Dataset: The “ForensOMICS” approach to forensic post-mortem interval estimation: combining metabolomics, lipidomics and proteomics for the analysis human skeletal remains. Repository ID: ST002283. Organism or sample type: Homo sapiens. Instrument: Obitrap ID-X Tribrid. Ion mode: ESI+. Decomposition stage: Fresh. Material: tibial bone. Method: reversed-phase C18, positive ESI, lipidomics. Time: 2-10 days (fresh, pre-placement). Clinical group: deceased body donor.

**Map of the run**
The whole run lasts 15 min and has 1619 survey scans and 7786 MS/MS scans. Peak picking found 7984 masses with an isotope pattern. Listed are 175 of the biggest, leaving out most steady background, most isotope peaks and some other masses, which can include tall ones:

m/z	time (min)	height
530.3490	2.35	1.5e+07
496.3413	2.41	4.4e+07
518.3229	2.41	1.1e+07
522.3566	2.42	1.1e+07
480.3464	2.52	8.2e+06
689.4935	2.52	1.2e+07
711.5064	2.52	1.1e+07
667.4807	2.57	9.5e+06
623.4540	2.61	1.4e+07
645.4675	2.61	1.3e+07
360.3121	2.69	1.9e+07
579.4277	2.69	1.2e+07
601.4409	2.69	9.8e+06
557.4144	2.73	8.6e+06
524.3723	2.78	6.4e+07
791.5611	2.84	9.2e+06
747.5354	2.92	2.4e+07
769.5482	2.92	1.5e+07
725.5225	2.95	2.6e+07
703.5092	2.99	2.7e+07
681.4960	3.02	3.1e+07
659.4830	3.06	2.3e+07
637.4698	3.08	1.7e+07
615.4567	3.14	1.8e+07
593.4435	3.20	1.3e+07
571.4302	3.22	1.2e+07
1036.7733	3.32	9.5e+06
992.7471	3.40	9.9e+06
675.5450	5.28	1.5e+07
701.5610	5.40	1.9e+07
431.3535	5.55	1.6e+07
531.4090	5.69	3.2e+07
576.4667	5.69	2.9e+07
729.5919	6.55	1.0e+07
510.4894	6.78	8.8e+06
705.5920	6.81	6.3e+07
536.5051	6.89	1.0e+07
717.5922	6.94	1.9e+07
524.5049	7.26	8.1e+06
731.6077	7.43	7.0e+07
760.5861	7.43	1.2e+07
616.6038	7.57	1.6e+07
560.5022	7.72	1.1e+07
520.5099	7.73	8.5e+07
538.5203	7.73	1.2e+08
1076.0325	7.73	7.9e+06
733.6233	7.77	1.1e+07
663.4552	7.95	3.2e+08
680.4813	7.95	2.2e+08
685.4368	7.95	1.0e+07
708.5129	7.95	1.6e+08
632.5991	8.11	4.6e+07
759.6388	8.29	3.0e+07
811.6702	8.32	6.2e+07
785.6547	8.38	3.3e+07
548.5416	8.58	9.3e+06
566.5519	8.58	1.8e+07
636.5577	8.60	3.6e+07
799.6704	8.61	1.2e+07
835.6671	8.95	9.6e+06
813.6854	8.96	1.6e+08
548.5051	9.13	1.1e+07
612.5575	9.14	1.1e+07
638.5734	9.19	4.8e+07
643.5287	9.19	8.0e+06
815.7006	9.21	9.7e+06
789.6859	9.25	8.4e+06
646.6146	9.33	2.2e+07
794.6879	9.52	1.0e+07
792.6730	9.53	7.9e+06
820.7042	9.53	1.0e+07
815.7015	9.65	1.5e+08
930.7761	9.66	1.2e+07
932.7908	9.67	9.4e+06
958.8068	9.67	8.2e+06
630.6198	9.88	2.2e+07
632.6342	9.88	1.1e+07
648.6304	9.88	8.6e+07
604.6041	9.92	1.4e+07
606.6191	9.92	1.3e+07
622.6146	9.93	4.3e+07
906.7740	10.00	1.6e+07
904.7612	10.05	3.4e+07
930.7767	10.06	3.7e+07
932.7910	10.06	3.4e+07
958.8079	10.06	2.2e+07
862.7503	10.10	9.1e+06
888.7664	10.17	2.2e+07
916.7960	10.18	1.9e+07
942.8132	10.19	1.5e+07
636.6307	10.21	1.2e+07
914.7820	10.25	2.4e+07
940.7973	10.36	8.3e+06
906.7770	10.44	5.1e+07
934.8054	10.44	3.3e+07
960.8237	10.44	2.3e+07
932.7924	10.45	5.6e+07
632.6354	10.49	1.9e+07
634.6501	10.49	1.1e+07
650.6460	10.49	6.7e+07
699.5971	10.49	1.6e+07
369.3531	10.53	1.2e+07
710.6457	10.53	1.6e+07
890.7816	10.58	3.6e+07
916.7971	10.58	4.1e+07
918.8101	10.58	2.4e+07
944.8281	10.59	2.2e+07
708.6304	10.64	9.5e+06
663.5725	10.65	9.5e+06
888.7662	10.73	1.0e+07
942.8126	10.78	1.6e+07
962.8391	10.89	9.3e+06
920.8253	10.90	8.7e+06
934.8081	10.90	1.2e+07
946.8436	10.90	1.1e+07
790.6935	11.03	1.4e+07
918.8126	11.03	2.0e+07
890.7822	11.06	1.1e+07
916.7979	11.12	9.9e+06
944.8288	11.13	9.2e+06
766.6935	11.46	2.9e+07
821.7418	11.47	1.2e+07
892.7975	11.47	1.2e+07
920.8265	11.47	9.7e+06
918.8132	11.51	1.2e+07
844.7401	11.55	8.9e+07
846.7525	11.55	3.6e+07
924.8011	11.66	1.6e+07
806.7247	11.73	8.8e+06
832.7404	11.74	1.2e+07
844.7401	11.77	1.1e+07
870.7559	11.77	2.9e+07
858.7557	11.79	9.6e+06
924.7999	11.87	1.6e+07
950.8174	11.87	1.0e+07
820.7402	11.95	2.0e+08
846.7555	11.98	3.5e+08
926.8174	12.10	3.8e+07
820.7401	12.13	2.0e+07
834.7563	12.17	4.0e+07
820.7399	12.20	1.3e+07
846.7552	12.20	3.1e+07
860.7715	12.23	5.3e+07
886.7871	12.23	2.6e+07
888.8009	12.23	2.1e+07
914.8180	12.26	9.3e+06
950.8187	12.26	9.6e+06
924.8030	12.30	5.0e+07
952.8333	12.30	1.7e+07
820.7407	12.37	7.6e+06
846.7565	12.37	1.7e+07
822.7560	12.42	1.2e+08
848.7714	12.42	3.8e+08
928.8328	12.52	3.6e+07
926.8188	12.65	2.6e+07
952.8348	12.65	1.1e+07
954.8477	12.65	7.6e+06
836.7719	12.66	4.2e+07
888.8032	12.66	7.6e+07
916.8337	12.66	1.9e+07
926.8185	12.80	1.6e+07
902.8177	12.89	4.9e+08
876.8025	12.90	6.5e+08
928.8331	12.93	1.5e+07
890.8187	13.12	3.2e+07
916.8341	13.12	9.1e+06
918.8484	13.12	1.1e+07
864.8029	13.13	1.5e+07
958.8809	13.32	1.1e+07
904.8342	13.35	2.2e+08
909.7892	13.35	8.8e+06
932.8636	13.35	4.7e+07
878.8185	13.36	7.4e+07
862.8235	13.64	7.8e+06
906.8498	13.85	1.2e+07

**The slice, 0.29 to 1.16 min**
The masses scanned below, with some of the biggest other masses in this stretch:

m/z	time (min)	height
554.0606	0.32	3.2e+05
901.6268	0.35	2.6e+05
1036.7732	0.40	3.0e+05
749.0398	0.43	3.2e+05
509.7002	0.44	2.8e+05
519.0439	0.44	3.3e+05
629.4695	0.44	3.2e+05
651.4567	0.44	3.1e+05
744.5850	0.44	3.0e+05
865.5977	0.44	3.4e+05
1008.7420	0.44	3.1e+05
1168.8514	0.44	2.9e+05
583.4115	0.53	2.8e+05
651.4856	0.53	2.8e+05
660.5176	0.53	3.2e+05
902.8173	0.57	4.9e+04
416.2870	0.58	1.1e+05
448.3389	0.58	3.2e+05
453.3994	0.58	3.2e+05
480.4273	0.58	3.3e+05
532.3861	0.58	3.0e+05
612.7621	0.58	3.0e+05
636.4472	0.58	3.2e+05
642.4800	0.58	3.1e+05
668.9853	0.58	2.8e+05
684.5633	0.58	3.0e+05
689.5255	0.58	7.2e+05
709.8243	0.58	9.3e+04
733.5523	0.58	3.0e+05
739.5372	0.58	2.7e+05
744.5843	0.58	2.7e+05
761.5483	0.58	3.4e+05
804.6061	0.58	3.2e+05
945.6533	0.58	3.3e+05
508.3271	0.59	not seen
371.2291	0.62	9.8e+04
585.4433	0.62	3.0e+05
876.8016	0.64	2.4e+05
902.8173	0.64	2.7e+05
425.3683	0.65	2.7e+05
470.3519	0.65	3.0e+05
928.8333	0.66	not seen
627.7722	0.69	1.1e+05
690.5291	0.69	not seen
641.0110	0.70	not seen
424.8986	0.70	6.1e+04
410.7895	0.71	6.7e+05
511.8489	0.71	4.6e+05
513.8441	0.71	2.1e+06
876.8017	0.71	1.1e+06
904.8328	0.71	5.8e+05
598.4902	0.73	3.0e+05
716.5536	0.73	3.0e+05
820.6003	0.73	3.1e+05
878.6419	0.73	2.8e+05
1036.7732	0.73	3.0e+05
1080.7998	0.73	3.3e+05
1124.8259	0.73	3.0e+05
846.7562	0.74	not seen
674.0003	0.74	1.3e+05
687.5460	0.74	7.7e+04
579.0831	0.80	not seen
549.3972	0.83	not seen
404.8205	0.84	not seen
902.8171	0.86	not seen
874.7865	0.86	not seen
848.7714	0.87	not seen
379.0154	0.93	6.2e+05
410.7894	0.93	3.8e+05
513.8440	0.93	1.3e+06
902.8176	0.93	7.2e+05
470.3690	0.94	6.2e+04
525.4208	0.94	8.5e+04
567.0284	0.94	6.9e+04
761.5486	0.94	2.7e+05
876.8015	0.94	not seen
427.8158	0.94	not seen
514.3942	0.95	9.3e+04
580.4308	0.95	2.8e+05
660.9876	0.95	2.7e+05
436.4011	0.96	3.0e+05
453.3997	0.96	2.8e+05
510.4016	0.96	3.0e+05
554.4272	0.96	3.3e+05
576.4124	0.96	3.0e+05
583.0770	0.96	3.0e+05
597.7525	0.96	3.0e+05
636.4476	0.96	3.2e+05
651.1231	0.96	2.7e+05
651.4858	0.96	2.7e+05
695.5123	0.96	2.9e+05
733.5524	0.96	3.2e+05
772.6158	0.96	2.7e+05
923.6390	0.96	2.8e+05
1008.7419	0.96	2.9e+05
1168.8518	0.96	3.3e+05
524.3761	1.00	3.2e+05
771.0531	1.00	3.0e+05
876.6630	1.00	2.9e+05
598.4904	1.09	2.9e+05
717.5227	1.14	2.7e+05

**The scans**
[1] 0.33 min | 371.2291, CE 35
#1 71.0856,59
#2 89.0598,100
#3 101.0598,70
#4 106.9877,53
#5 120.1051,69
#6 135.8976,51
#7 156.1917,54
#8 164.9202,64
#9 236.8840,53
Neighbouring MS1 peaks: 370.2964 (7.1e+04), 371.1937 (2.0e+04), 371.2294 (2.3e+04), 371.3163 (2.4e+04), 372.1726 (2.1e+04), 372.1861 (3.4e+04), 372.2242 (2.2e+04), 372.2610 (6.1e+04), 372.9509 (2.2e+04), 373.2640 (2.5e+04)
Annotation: Best ion formula, uncertain: C16H35O9+. May be an in-source fragment. Some main peaks are unassigned, so the spectrum may be mixed. The spectrum may be mixed.

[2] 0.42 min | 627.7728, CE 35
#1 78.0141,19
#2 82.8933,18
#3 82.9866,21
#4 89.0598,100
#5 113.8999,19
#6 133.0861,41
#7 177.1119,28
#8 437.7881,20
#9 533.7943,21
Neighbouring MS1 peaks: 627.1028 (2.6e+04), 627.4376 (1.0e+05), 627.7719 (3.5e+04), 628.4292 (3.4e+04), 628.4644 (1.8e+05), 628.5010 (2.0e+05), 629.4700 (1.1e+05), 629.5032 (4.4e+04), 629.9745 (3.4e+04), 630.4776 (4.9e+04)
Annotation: Small ions: 89.0598 C4H9O2+. Commonly read as 89.0598 (polyethylene glycol unit), though other structures fit. The spectrum may be mixed.

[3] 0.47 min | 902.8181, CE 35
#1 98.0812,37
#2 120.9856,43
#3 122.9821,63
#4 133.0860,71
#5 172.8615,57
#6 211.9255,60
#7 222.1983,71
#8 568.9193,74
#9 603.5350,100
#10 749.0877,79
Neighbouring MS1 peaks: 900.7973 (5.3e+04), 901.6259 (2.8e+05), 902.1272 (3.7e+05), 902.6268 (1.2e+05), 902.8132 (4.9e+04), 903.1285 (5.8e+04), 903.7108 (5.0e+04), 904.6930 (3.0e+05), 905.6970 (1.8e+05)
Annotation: Best ion formula, uncertain: C57H108NO6+. The spectrum may be mixed.

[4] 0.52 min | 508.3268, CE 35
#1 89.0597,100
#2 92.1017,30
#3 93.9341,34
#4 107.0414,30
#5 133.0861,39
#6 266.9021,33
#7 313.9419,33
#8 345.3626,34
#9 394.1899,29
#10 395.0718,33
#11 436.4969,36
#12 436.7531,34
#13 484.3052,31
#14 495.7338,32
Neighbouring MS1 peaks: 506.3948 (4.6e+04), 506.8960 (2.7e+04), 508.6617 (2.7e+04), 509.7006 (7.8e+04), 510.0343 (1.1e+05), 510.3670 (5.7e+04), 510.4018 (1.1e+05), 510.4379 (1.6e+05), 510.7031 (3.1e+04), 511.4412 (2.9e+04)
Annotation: Best ion formula, uncertain: C28H46NO7+. A better scan would help confirm this. Some main peaks are unassigned, so the spectrum may be mixed.

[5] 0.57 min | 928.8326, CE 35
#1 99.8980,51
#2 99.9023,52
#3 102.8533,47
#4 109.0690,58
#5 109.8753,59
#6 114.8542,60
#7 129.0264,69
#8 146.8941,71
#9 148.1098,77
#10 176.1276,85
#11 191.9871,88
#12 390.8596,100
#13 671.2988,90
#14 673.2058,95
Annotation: Best ion formula, uncertain: C59H110NO6+. Some main peaks are unassigned, so the spectrum may be mixed.

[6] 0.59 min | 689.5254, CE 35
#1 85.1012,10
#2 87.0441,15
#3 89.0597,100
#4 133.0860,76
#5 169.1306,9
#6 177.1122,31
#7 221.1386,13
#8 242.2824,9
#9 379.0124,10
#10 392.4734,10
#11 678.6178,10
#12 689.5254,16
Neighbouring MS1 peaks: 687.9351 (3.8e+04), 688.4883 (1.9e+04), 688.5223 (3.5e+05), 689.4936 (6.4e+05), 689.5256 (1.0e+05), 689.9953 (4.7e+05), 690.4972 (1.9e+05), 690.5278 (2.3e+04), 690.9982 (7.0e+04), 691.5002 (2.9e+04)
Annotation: Small ions: 89.0597 C4H9O2+, 87.0441 C4H7O2+, 85.1012 C6H13+. Commonly read as 89.0597 (polyethylene glycol unit), though other structures fit. The spectrum may be mixed.

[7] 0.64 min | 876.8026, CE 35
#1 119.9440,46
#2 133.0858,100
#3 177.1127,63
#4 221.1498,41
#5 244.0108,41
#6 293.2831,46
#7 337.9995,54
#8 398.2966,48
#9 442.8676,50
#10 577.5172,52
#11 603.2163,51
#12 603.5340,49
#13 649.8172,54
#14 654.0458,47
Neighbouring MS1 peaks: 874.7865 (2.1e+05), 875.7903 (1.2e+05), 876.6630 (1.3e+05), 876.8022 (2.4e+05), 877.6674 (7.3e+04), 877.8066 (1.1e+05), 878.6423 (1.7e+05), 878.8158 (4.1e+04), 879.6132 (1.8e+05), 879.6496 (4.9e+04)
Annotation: Fragments: 603.5340 C39H71O4+, 577.5172 C37H69O4+, 293.2831 C20H37O+. [M+NH4]+ of TG 52:2, C55H102O6 (rule-based lipid annotation).

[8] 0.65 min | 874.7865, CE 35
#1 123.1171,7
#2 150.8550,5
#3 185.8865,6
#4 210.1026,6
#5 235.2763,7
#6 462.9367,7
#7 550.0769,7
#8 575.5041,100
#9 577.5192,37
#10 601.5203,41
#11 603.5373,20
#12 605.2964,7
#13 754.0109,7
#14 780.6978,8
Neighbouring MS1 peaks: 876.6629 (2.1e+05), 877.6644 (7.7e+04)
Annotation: [M+NH4]+ of TG 52:3, C55H100O6 (rule-based lipid annotation).

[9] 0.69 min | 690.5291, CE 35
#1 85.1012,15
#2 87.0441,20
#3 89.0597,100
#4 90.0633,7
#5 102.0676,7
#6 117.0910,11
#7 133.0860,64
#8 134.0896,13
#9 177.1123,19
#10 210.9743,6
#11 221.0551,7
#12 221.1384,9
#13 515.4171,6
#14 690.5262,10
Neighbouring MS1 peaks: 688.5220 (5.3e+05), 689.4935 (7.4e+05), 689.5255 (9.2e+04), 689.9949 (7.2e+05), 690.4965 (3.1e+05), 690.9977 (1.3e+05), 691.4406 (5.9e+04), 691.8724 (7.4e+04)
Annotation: Small ions: 117.0910 C6H13O2+, 89.0597 C4H9O2+, 87.0441 C4H7O2+, 85.1012 C6H13+. Commonly read as 89.0597 (polyethylene glycol unit), though other structures fit.

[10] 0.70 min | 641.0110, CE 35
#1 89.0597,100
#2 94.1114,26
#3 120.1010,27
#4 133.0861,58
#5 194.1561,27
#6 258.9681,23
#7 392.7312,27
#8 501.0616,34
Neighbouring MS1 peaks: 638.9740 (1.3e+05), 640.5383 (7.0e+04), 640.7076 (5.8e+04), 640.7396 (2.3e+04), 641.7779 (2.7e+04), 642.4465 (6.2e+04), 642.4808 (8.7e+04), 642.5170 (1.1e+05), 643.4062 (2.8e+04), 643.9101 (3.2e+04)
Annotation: Small ions: 89.0597 C4H9O2+. Commonly read as 89.0597 (polyethylene glycol unit), though other structures fit.

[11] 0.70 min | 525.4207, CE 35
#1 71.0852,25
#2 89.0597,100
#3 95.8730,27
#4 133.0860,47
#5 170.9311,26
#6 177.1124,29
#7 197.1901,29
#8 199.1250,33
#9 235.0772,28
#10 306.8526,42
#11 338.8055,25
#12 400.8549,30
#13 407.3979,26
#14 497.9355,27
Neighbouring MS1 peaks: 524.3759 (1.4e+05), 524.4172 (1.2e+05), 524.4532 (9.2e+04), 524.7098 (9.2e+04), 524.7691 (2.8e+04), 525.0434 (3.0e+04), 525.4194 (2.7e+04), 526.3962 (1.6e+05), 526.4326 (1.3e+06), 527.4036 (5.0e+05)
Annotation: Small ions: 89.0597 C4H9O2+, 71.0852 C5H11+. Commonly read as 89.0597 (polyethylene glycol unit), though other structures fit. The spectrum may be mixed.

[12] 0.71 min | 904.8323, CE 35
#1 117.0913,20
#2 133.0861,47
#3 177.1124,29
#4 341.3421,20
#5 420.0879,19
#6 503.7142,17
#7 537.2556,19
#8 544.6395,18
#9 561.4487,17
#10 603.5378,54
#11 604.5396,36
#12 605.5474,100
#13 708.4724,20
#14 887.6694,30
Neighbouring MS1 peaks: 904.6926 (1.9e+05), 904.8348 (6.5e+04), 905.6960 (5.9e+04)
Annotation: Assigned product ions: 341.3421 C22H45O2+, 117.0913 C6H13O2+. Composition C57H110NO6+; not identified further. The spectrum may be mixed.

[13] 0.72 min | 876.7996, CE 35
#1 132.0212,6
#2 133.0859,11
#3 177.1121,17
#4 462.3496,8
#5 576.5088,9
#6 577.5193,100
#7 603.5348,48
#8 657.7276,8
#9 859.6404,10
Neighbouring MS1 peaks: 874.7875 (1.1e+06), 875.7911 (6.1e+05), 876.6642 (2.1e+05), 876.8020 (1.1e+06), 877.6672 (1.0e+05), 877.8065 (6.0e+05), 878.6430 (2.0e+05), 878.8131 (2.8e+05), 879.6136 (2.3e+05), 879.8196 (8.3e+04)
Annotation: Peaks explained: 657.7276 C47H93+, 603.5348 C39H71O4+, 577.5193 C37H69O4+. Lipid: TG 52:2 (C55H102O6, [M+NH4]+).

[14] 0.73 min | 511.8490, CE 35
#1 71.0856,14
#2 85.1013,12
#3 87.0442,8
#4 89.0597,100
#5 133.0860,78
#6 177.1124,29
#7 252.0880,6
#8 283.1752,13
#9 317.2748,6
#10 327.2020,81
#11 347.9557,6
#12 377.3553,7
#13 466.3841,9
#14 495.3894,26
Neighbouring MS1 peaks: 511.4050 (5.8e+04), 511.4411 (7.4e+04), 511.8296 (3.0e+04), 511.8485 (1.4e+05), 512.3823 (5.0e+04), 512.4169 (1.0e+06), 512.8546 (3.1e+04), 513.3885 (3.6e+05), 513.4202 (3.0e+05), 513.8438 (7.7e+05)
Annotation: Small ions: 89.0597 C4H9O2+, 87.0442 C4H7O2+, 85.1013 C6H13+, 71.0856 C5H11+. Commonly read as 89.0597 (polyethylene glycol unit), though other structures fit. The spectrum may be mixed.

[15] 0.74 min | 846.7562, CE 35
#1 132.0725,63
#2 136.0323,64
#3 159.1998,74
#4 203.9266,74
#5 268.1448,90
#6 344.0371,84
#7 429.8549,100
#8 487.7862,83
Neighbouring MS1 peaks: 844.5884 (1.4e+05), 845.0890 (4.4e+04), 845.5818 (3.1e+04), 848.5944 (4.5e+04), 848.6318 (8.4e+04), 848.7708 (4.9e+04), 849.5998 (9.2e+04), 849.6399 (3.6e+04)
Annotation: Best ion formula, uncertain: C53H100NO6+. Some main peaks are unassigned, so the spectrum may be mixed.

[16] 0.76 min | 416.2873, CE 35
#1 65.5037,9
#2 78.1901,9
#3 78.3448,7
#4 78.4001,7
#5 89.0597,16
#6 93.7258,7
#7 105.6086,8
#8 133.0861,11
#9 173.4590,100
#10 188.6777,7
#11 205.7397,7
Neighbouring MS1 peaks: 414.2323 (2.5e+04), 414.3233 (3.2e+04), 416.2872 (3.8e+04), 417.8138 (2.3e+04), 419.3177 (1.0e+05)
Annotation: Best ion formula, uncertain: C18H42NO9+. Some main peaks are unassigned, so the spectrum may be mixed.

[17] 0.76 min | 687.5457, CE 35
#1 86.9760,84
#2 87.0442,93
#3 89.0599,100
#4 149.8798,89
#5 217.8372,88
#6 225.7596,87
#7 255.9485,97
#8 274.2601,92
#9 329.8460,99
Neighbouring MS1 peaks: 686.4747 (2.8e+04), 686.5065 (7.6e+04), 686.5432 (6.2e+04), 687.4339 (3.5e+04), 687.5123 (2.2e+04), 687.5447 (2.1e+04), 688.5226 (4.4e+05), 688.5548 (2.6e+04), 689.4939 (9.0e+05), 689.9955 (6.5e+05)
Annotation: Reads as inorganic or metal-containing ion. The spectrum may be mixed.

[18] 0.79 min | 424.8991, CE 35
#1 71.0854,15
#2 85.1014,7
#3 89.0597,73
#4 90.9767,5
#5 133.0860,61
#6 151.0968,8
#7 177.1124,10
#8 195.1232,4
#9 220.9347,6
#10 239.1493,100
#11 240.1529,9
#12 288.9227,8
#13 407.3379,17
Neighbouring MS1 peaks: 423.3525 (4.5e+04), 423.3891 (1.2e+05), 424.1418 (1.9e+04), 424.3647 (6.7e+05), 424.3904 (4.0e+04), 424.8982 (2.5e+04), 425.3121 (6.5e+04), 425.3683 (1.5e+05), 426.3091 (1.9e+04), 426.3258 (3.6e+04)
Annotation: Small ions: 151.0968 C6H15O4+, 89.0597 C4H9O2+, 85.1014 C6H13+, 71.0854 C5H11+. Commonly read as 89.0597 (polyethylene glycol unit), though other structures fit. The spectrum may be mixed.

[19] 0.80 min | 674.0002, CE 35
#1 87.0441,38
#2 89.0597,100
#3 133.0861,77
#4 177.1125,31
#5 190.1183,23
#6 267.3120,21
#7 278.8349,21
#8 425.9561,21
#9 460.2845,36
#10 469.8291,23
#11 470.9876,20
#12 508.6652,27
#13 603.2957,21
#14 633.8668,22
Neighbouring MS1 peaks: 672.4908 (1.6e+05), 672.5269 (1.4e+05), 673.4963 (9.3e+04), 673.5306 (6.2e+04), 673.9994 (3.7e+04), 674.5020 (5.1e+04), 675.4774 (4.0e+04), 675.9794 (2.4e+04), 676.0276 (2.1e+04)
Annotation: Small ions: 89.0597 C4H9O2+, 87.0441 C4H7O2+. Commonly read as 89.0597 (polyethylene glycol unit), though other structures fit. The spectrum may be mixed.

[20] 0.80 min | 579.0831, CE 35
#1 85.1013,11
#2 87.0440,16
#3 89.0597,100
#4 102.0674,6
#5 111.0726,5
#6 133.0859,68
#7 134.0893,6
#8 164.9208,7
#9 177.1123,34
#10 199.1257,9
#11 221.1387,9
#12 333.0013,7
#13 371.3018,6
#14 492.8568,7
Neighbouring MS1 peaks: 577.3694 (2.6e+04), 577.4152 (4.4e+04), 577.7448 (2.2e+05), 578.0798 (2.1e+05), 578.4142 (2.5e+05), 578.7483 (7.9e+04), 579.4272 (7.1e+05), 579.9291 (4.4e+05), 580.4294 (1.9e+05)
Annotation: Small ions: 89.0597 C4H9O2+, 87.0440 C4H7O2+, 85.1013 C6H13+. Commonly read as 89.0597 (polyethylene glycol unit), though other structures fit.

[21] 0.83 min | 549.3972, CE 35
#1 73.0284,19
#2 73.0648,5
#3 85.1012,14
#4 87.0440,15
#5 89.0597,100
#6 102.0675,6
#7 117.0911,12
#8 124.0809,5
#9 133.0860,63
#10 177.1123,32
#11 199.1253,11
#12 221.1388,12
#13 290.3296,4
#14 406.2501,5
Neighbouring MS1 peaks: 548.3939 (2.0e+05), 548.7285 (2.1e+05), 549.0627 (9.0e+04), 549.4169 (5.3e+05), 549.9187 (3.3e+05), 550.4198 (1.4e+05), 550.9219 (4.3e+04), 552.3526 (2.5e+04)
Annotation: Small ions: 117.0911 C6H13O2+, 89.0597 C4H9O2+, 87.0440 C4H7O2+, 85.1012 C6H13+, 73.0284 C3H5O2+. Commonly read as 89.0597 (polyethylene glycol unit), though other structures fit.

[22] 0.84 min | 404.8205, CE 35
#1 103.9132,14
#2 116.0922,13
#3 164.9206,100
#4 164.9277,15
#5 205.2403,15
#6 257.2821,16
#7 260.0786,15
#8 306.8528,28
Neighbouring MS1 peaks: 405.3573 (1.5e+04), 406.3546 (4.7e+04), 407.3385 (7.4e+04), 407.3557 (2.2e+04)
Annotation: Reads as inorganic or metal-containing ion. A better scan would help confirm this.

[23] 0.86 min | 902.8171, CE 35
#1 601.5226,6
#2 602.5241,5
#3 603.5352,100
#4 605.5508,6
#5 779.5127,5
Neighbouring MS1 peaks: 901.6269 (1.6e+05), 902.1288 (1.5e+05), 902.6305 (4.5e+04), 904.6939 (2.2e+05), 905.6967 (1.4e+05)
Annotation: Fragment formulas: 605.5508 C39H73O4+, 603.5352 C39H71O4+. Lipid: TG 54:3 (C57H104O6, [M+NH4]+).

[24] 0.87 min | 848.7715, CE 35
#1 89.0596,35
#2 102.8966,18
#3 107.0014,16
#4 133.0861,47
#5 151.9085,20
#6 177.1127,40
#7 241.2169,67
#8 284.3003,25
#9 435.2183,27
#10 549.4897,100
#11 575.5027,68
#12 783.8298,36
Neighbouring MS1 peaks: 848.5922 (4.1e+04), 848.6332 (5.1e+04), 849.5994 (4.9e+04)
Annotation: Peaks explained: 575.5027 C37H67O4+, 549.4897 C35H65O4+, 241.2169 C15H29O2+. Likely formula C53H98O6 ([M+NH4]+, ion C53H102NO6+). Likely class: Glycerolipids.

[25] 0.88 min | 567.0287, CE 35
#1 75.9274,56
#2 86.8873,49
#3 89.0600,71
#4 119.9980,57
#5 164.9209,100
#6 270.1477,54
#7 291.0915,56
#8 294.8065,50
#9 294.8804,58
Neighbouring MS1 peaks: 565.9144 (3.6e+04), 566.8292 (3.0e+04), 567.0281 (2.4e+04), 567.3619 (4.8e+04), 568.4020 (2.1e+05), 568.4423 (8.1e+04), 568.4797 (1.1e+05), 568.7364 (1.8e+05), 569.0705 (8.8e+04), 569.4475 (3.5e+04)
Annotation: Reads as inorganic or metal-containing ion. A better scan would help confirm this. The spectrum may be mixed.

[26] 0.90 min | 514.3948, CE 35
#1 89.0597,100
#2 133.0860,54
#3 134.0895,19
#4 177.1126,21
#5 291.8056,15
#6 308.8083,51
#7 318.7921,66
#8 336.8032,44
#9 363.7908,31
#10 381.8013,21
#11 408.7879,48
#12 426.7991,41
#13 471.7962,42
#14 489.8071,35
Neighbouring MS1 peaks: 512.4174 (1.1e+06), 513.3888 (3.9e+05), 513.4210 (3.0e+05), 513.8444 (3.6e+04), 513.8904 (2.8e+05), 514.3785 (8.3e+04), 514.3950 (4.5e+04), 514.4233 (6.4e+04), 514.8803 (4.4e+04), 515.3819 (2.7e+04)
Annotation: Composition C25H56NO9+; not identified further. A better scan would help confirm this. Some main peaks are unassigned, so the spectrum may be mixed. The spectrum may be mixed.

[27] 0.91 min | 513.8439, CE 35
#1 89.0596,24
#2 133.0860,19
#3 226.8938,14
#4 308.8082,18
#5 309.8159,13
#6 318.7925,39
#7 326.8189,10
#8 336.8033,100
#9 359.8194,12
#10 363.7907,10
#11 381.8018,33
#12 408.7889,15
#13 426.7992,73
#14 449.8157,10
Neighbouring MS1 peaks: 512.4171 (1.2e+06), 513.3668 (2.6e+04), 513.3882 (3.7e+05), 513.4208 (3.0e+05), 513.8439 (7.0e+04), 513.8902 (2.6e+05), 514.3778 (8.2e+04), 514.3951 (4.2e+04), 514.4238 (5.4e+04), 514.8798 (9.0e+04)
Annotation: Precursor loses C5H8O4 to 381.8018. Small ions: 89.0596 C4H9O2+. Commonly read as 89.0596 (polyethylene glycol unit), though other structures fit. The spectrum may be mixed.

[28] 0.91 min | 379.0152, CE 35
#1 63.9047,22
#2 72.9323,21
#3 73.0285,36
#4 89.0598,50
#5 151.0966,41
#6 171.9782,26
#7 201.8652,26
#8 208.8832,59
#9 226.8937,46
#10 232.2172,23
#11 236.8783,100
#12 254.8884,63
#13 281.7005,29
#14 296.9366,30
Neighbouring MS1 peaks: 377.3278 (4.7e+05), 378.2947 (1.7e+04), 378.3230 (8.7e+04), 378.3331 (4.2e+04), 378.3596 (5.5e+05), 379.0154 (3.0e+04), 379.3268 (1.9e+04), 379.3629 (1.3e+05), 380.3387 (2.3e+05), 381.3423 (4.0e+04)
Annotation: Reads as inorganic or metal-containing ion. The spectrum may be mixed.

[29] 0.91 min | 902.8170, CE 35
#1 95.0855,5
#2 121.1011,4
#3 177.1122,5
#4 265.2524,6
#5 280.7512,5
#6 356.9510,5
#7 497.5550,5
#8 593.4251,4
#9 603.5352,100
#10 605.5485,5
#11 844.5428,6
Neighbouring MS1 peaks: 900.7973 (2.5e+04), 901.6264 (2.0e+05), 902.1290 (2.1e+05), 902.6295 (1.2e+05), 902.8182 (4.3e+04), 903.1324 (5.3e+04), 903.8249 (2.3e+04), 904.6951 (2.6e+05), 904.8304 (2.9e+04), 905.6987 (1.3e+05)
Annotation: Peaks explained: 605.5485 C39H73O4+, 603.5352 C39H71O4+, 265.2524 C18H33O+, 121.1011 C9H13+, 95.0855 C7H11+. Level 3: C57H104O6 | [M+NH4]+ | TG 54:3 or isomer. Compound class: triacylglycerol.

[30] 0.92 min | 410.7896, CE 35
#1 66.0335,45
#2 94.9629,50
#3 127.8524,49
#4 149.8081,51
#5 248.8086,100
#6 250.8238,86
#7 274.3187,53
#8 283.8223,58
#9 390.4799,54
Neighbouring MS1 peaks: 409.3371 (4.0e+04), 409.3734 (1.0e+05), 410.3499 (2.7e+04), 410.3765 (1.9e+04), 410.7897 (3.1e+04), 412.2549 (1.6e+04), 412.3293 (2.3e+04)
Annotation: Reads as inorganic or metal-containing ion. The spectrum may be mixed.

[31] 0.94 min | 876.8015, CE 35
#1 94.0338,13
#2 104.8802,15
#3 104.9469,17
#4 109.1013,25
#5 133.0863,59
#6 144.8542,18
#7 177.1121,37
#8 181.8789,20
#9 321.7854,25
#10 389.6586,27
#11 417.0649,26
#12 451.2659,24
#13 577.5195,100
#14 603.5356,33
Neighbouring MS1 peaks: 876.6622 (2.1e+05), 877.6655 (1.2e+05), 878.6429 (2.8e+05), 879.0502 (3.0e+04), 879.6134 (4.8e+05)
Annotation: Assigned ions: 603.5356 C39H71O4+, 577.5195 C37H69O4+, 109.1013 C8H13+. Composition C55H106NO6+; not identified further. Likely class: Glycerolipids.

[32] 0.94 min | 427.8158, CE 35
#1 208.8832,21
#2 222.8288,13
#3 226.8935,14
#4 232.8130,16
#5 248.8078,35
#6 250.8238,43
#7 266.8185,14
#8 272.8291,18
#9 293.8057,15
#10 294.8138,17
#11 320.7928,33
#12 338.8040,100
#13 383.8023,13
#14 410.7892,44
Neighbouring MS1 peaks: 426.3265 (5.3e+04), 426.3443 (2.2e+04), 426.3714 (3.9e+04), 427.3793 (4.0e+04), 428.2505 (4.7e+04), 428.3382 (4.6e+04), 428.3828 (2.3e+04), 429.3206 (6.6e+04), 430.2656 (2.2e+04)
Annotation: Reads as inorganic or metal-containing ion.

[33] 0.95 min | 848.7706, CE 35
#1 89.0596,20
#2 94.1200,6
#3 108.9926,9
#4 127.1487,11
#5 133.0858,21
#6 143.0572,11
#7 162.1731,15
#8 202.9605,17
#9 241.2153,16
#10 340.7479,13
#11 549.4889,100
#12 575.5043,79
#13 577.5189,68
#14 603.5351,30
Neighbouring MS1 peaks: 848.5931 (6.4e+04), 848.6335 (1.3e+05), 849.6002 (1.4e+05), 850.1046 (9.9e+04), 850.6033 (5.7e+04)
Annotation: Lipid: TG 50:2 (C53H98O6, [M+NH4]+).

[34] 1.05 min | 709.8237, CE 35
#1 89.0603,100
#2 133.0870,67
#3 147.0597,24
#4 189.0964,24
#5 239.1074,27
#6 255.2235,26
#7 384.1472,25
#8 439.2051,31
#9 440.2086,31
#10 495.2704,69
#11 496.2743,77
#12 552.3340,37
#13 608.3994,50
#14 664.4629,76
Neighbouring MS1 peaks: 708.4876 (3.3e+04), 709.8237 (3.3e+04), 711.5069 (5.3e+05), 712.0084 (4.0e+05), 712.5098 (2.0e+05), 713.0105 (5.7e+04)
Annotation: Small ions: 89.0603 C4H9O2+. Commonly read as 89.0603 (polyethylene glycol unit), though other structures fit.

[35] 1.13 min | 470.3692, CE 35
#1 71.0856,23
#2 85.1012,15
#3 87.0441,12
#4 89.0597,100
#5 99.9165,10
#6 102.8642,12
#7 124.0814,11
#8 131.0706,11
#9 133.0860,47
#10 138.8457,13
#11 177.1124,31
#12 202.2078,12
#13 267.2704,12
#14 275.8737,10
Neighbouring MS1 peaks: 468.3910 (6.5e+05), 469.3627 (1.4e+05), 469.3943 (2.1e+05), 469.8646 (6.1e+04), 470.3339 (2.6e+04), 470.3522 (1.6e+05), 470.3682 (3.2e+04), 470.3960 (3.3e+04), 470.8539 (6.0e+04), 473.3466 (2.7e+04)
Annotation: Assigned product ions: 177.1124 C8H17O4+, 131.0706 C6H11O3+, 89.0597 C4H9O2+, 87.0441 C4H7O2+, 85.1012 C6H13+, 71.0856 C5H11+. Best ion formula, uncertain: C23H52NO8+. The spectrum may be mixed.
Ranked candidates for C23H48O8 [M+NH4]+: CCCCCCCCCOCCOCCOCCOCCOCCOCCOCCO (29%); none of these (71%)

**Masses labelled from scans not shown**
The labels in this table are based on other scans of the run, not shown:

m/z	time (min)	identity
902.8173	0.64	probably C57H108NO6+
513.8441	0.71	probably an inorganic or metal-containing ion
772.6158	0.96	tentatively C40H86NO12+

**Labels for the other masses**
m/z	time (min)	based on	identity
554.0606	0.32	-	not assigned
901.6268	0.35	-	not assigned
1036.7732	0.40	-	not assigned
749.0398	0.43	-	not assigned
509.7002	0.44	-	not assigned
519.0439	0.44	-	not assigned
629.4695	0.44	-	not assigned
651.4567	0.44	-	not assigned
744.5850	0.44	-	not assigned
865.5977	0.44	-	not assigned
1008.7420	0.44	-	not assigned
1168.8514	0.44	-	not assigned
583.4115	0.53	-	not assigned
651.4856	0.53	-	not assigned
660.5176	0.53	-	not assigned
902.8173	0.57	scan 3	tentatively C57H108NO6+ (the spectrum may be mixed)
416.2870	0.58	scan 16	tentatively C18H42NO9+ (the spectrum may be mixed)
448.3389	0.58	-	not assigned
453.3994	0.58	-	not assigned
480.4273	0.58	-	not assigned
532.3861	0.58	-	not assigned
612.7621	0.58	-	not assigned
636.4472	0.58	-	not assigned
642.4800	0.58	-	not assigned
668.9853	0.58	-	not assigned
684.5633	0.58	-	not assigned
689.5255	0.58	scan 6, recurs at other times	not assigned (perhaps background, or a peak's tail)
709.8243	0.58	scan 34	not assigned
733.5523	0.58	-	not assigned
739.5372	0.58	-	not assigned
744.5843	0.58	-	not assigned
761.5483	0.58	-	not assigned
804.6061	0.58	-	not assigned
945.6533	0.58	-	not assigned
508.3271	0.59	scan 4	tentatively C28H46NO7+ (the spectrum may be mixed) (not in the survey scan, so doubtful)
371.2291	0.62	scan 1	tentatively C16H35O9+ (the spectrum may be mixed)
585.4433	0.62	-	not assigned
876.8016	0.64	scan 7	TG 52:2, C55H102O6 [M+NH4]+
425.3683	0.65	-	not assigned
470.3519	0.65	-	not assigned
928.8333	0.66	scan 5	tentatively C59H110NO6+ (the spectrum may be mixed) (not in the survey scan, so doubtful)
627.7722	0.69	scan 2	not assigned
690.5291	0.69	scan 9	not assigned
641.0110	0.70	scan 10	not assigned
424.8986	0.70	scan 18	not assigned
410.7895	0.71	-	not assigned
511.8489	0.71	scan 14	not assigned
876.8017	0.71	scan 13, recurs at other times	TG 52:2, C55H102O6 [M+NH4]+ (perhaps background, or a peak's tail)
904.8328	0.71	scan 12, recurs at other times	probably C57H110NO6+ (the spectrum may be mixed) (perhaps background, or a peak's tail)
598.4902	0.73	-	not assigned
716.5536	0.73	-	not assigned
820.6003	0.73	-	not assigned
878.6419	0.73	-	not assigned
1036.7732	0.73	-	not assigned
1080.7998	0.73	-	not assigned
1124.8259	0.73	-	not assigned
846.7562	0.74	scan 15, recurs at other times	tentatively C53H100NO6+ (the spectrum may be mixed) (not in the survey scan, so doubtful) (perhaps background, or a peak's tail)
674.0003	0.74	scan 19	not assigned
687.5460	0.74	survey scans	probably an isotope peak of 686.5423
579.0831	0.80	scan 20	not assigned
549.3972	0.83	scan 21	not assigned
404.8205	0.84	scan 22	probably an inorganic or metal-containing ion (not in the survey scan, so doubtful)
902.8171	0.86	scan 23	TG 54:3, C57H104O6 [M+NH4]+ (not in the survey scan, so doubtful)
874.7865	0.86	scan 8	TG 52:3, C55H100O6 [M+NH4]+ (not in the survey scan, so doubtful)
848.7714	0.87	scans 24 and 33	TG 50:2, C53H98O6 [M+NH4]+ (not in the survey scan, so doubtful)
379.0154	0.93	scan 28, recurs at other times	probably an inorganic or metal-containing ion (perhaps background, or a peak's tail)
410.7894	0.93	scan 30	probably an inorganic or metal-containing ion
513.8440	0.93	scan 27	not assigned
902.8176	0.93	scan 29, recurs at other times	tentatively TG 54:3 or an isomer, C57H104O6 [M+NH4]+ (perhaps background, or a peak's tail)
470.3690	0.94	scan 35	tentatively C23H52NO8+ (the spectrum may be mixed)
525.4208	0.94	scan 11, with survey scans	probably an isotope peak of 524.4172
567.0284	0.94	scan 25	probably an inorganic or metal-containing ion
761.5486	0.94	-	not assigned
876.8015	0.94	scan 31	C55H106NO6+ (not in the survey scan, so doubtful)
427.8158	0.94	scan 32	probably an inorganic or metal-containing ion (not in the survey scan, so doubtful)
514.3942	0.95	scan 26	probably C25H56NO9+ (the spectrum may be mixed)
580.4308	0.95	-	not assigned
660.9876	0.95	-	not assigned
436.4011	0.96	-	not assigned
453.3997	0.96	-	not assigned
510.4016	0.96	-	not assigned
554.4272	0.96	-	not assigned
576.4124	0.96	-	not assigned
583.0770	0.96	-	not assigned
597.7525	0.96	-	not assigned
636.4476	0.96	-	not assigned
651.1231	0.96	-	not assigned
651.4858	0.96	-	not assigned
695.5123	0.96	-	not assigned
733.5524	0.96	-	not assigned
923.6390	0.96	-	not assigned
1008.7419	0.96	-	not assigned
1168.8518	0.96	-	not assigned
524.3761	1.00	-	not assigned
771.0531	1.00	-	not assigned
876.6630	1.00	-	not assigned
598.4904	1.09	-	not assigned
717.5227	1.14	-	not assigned